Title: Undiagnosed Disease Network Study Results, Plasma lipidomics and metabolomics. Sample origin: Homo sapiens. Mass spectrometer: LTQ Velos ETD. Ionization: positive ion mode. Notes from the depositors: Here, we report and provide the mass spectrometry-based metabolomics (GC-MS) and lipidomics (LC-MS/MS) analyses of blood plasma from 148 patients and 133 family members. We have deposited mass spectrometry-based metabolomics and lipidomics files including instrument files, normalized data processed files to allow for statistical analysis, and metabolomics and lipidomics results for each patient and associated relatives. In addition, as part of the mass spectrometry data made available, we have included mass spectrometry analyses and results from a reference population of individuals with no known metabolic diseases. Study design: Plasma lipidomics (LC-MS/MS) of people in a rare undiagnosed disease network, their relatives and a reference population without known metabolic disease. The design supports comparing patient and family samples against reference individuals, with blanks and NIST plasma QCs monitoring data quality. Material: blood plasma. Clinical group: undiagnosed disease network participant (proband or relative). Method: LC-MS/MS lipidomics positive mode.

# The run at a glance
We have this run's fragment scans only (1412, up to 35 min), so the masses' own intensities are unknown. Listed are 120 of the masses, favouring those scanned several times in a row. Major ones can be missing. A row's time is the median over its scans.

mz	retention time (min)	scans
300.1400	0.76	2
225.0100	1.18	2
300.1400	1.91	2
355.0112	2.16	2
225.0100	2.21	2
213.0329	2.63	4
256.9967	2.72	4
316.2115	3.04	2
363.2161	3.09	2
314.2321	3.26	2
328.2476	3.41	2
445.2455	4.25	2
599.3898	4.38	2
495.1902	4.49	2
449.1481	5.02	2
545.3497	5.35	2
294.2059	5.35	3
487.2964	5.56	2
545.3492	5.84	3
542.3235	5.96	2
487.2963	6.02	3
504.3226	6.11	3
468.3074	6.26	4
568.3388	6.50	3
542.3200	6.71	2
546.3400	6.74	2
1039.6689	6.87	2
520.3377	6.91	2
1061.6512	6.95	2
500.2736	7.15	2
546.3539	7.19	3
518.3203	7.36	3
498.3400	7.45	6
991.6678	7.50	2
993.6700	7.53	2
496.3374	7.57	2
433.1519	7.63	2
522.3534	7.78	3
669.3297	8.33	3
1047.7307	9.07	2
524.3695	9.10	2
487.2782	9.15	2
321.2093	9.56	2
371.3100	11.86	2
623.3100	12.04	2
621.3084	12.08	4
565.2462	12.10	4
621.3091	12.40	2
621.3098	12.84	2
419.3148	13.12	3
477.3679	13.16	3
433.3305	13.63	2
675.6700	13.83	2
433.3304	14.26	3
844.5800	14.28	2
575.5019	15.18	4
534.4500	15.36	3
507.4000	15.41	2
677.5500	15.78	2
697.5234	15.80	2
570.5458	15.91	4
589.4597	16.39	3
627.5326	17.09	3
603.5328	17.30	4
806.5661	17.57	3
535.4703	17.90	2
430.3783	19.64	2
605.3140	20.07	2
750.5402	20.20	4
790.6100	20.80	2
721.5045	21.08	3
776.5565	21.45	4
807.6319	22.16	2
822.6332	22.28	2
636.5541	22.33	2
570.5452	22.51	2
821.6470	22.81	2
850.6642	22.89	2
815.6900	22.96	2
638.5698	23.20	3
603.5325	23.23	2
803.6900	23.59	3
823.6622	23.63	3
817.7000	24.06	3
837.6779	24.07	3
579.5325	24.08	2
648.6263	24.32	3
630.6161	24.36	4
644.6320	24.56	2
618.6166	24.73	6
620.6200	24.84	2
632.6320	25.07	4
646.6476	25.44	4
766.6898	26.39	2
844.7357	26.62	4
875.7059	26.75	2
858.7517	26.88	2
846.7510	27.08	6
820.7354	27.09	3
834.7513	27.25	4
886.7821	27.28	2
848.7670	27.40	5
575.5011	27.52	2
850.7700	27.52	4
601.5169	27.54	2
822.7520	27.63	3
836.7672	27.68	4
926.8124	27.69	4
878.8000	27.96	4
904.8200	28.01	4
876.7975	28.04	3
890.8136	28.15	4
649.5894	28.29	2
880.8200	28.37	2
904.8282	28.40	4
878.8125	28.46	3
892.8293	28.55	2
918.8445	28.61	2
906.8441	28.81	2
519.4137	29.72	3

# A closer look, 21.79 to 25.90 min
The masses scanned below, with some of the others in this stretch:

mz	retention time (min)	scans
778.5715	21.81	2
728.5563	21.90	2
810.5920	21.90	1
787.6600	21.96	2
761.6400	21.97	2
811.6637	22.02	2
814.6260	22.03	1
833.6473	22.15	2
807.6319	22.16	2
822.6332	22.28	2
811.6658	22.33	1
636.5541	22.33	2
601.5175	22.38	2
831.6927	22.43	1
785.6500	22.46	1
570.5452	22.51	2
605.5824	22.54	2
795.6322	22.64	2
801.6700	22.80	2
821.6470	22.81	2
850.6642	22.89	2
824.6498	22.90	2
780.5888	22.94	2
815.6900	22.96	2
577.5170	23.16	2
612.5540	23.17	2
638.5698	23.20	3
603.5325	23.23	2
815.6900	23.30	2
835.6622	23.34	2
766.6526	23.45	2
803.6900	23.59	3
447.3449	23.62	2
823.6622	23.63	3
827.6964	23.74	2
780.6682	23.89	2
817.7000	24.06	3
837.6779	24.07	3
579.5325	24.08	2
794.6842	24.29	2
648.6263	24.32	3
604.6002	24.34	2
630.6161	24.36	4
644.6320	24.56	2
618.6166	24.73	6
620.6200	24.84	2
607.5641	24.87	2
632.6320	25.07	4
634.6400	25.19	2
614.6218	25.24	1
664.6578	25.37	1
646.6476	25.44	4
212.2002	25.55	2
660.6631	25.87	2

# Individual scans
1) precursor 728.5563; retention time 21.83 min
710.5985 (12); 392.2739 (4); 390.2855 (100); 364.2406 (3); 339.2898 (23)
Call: Ion formula C41H79NO7P+; adduct and structure open.

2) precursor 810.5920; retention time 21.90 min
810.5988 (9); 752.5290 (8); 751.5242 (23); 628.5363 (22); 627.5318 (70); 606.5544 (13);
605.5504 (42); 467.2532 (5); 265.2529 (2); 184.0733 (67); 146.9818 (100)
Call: Tentative composition C44H86NNaO8P+. This scan alone may not settle the call. Confidence 0.87.
Peaks:
146.9818 C2H5NaO4P+
467.2532 C23H41NaO6P+
751.5242 C41H77NaO8P+
810.5988 C44H86NNaO8P+ (precursor)

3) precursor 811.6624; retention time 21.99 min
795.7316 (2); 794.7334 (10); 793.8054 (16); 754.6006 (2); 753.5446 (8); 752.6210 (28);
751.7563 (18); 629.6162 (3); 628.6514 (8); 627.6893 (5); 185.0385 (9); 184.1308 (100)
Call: Tentative composition C47H92N2O6P+. This scan alone may not settle the call. Some main peaks are unassigned, so the spectrum may be mixed.

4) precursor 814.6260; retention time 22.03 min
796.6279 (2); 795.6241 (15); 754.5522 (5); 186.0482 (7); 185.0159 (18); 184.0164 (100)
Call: Tentative composition C46H89NO8P+. This scan alone may not settle the call. Confidence 0.70.
Peaks:
184.0164 C7H7NO3P+

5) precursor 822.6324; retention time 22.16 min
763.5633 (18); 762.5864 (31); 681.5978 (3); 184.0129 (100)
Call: Tentative composition C48H89NO7P+. This scan alone may not settle the call. Confidence 0.71.
Peaks:
763.5633 C45H80O7P+

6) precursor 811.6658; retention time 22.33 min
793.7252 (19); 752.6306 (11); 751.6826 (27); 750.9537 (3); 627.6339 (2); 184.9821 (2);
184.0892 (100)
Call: Probably SM 42:3;O2, C47H91N2O6P, as [M+H]+. This scan alone may not settle the call. Confidence 0.85.
Peaks:
752.6306 C45H87NO5P+

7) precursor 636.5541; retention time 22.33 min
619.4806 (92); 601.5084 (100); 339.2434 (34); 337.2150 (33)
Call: Tentative composition C39H74NO5+.

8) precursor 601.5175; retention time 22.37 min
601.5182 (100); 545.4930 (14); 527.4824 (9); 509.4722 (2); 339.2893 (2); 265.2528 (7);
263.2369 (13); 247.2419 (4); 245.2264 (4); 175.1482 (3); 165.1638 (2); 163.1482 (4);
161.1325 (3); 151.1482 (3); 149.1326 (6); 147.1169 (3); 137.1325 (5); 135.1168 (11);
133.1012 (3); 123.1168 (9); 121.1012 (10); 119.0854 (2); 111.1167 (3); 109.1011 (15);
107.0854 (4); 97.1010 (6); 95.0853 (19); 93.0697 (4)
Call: Tentative composition C39H69O4+. Confidence 0.85.
Peaks:
93.0697 C7H9+
95.0853 C7H11+
97.1010 C7H13+
107.0854 C8H11+
109.1011 C8H13+
111.1167 C8H15+
119.0854 C9H11+
121.1012 C9H13+
123.1168 C9H15+
133.1012 C10H13+
135.1168 C10H15+
137.1325 C10H17+
147.1169 C11H15+
149.1326 C11H17+
151.1482 C11H19+
161.1325 C12H17+
163.1482 C12H19+
165.1638 C12H21+
175.1482 C13H19+
245.2264 C18H29+
247.2419 C18H31+
263.2369 C18H31O+
265.2528 C18H33O+
339.2893 C21H39O3+
509.4722 C36H61O+
527.4824 C36H63O2+
545.4930 C36H65O3+
601.5182 C39H69O4+ (precursor)

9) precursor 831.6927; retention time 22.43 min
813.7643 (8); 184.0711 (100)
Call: Tentative composition C47H96N2O7P+.

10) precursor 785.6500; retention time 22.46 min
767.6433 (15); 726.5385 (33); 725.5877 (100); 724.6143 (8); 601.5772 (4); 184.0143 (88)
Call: Tentative composition C45H90N2O6P+.

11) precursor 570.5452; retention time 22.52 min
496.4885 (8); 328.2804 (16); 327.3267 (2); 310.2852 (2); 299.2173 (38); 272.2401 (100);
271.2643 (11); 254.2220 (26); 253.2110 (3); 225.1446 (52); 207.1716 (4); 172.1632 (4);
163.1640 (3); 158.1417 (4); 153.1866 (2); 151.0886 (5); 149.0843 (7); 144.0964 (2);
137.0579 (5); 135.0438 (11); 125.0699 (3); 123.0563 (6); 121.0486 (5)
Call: Tentative composition C35H72NO4+. This scan alone may not settle the call. Some main peaks are unassigned, so the spectrum may be mixed.

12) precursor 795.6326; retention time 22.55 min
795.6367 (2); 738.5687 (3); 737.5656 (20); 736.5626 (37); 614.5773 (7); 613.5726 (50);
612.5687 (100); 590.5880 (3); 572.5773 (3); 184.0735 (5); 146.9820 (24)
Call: C44H89N2NaO6P+; most likely C44H89N2O6P as [M+Na]+. No structure assigned. Confidence 0.78. Likely class: Sphingolipids.
Peaks:
146.9820 C2H5NaO4P+
736.5626 C41H80NNaO6P+
795.6367 C44H89N2NaO6P+ (precursor)

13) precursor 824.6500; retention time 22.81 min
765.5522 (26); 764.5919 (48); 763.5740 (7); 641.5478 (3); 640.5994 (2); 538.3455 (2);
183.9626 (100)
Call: Tentative composition C48H91NO7P+. This scan alone may not settle the call.

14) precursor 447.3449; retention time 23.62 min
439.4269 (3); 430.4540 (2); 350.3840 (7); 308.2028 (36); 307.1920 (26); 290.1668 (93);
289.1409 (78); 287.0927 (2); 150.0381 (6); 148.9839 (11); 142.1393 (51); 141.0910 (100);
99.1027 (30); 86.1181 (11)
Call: Tentative composition C28H47O4+. Some main peaks are unassigned, so the spectrum may be mixed.

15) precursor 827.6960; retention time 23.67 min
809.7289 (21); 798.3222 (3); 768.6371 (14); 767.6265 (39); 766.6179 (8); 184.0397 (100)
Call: Tentatively the lipid SM 43:2;O2 (C48H95N2O6P, [M+H]+). This scan alone may not settle the call. Confidence 0.68.
Peaks:
184.0397 C11H6NO2+
767.6265 C46H88O6P+

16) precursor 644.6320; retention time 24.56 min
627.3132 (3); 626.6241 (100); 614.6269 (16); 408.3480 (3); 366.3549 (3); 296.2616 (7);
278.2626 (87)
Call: Ion formula C43H82NO2+; adduct and structure open. This scan alone may not settle the call.

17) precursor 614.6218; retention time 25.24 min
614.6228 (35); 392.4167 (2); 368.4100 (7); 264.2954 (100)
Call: Tentative composition C42H80NO+. Another ion of the same compound would help confirm this. Some main peaks are unassigned, so the spectrum may be mixed.

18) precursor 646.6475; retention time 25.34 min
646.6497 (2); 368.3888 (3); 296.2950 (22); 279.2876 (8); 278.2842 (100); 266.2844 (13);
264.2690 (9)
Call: Ion formula C43H84NO2+; adduct and structure open. Confidence 0.99. Likely class: Sphingolipids.
Peaks:
264.2690 C18H34N+
266.2844 C18H36N+
278.2842 C19H36N+
296.2950 C19H38NO+
646.6497 C43H84NO2+ (precursor)

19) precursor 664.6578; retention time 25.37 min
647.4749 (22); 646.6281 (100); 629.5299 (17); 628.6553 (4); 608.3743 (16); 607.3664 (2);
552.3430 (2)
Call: Tentative composition C43H86NO3+. This scan alone may not settle the call. Confidence 0.74.

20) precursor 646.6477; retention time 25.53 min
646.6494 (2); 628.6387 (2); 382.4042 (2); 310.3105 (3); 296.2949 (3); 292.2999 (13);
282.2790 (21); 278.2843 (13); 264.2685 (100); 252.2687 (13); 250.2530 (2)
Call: Level 3: Cer 18:1;O2/25:0 | C43H85NO3 | [M+H-H2O]+.
Peaks:
252.2687 C17H34N+
264.2685 C18H34N+
278.2843 C19H36N+
282.2790 C18H36NO+
292.2999 C20H38N+
646.6494 C43H84NO2+ (precursor)

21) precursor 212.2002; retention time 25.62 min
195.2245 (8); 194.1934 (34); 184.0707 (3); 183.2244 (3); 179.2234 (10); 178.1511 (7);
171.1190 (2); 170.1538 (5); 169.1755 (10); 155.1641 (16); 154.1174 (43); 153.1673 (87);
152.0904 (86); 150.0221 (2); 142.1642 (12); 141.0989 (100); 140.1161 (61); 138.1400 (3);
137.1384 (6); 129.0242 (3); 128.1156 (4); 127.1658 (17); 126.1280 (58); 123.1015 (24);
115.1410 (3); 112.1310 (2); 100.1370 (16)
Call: Tentative composition C13H26NO+. Some main peaks are unassigned, so the spectrum may be mixed.

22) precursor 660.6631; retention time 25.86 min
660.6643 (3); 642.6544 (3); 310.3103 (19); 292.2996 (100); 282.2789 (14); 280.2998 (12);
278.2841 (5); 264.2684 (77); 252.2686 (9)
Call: Fragments are those of a ceramide. Mass fits Cer 44:1;O2, C44H87NO3, as [M+H-H2O]+.
Peaks:
252.2686 C17H34N+
264.2684 C18H34N+
278.2841 C19H36N+
280.2998 C19H38N+
282.2789 C18H36NO+
292.2996 C20H38N+
310.3103 C20H40NO+
660.6643 C44H86NO2+ (precursor)

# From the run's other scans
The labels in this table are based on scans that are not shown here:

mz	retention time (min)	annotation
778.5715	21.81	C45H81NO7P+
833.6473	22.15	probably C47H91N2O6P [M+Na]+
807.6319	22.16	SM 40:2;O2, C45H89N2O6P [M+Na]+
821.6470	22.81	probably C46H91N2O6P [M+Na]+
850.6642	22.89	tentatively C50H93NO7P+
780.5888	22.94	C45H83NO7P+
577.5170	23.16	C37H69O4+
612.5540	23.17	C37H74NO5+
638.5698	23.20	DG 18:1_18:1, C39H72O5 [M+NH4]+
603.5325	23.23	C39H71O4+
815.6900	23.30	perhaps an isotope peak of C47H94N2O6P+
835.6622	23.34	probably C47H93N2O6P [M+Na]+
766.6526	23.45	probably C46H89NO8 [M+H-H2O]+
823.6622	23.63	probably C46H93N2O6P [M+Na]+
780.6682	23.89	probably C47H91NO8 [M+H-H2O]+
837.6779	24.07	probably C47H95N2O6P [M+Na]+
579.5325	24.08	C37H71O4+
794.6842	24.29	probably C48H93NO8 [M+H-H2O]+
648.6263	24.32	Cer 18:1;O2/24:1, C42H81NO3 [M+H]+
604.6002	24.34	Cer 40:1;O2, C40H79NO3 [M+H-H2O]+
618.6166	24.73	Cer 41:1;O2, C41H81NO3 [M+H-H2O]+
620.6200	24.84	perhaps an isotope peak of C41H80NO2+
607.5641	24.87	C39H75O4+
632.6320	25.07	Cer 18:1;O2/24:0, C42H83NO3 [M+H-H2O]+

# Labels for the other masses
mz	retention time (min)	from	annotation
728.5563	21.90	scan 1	probably C41H79NO7P+
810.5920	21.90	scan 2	tentatively C44H86NNaO8P+
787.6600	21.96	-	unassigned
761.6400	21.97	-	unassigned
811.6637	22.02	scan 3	tentatively C47H92N2O6P+ (the spectrum may be mixed)
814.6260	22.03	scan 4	tentatively C46H89NO8P+
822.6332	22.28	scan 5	tentatively C48H89NO7P+
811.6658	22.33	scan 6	likely SM 42:3;O2, C47H91N2O6P [M+H]+
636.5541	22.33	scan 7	tentatively C39H74NO5+
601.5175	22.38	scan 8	tentatively C39H69O4+
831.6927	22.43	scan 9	tentatively C47H96N2O7P+
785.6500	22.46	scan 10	tentatively C45H90N2O6P+
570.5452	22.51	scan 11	tentatively C35H72NO4+ (the spectrum may be mixed)
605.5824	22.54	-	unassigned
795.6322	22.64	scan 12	probably C44H89N2O6P [M+Na]+
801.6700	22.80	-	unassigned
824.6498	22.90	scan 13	tentatively C48H91NO7P+
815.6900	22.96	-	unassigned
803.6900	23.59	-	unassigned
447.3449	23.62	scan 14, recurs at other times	tentatively C28H47O4+ (the spectrum may be mixed) (perhaps background, or a peak's tail)
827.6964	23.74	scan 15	tentatively SM 43:2;O2, C48H95N2O6P [M+H]+
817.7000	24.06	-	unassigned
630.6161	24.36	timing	probably [M+H-H2O]+ of the molecule that gives 648.6263 (Cer 18:1;O2/24:1)
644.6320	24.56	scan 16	probably C43H82NO2+
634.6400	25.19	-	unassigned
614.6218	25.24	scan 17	tentatively C42H80NO+ (the spectrum may be mixed)
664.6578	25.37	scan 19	tentatively C43H86NO3+
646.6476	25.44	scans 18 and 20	Cer 18:1;O2/25:0, C43H85NO3 [M+H-H2O]+
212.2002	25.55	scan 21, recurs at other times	tentatively C13H26NO+ (the spectrum may be mixed) (perhaps background, or a peak's tail)
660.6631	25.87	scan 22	Cer 44:1;O2, C44H87NO3 [M+H-H2O]+

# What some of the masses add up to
- At 24.32 min, 2 masses probably come from one molecule, Cer 18:1;O2/24:1 (C42H81NO3): 648.6263 [M+H]+ and 630.6161 [M+H-H2O]+.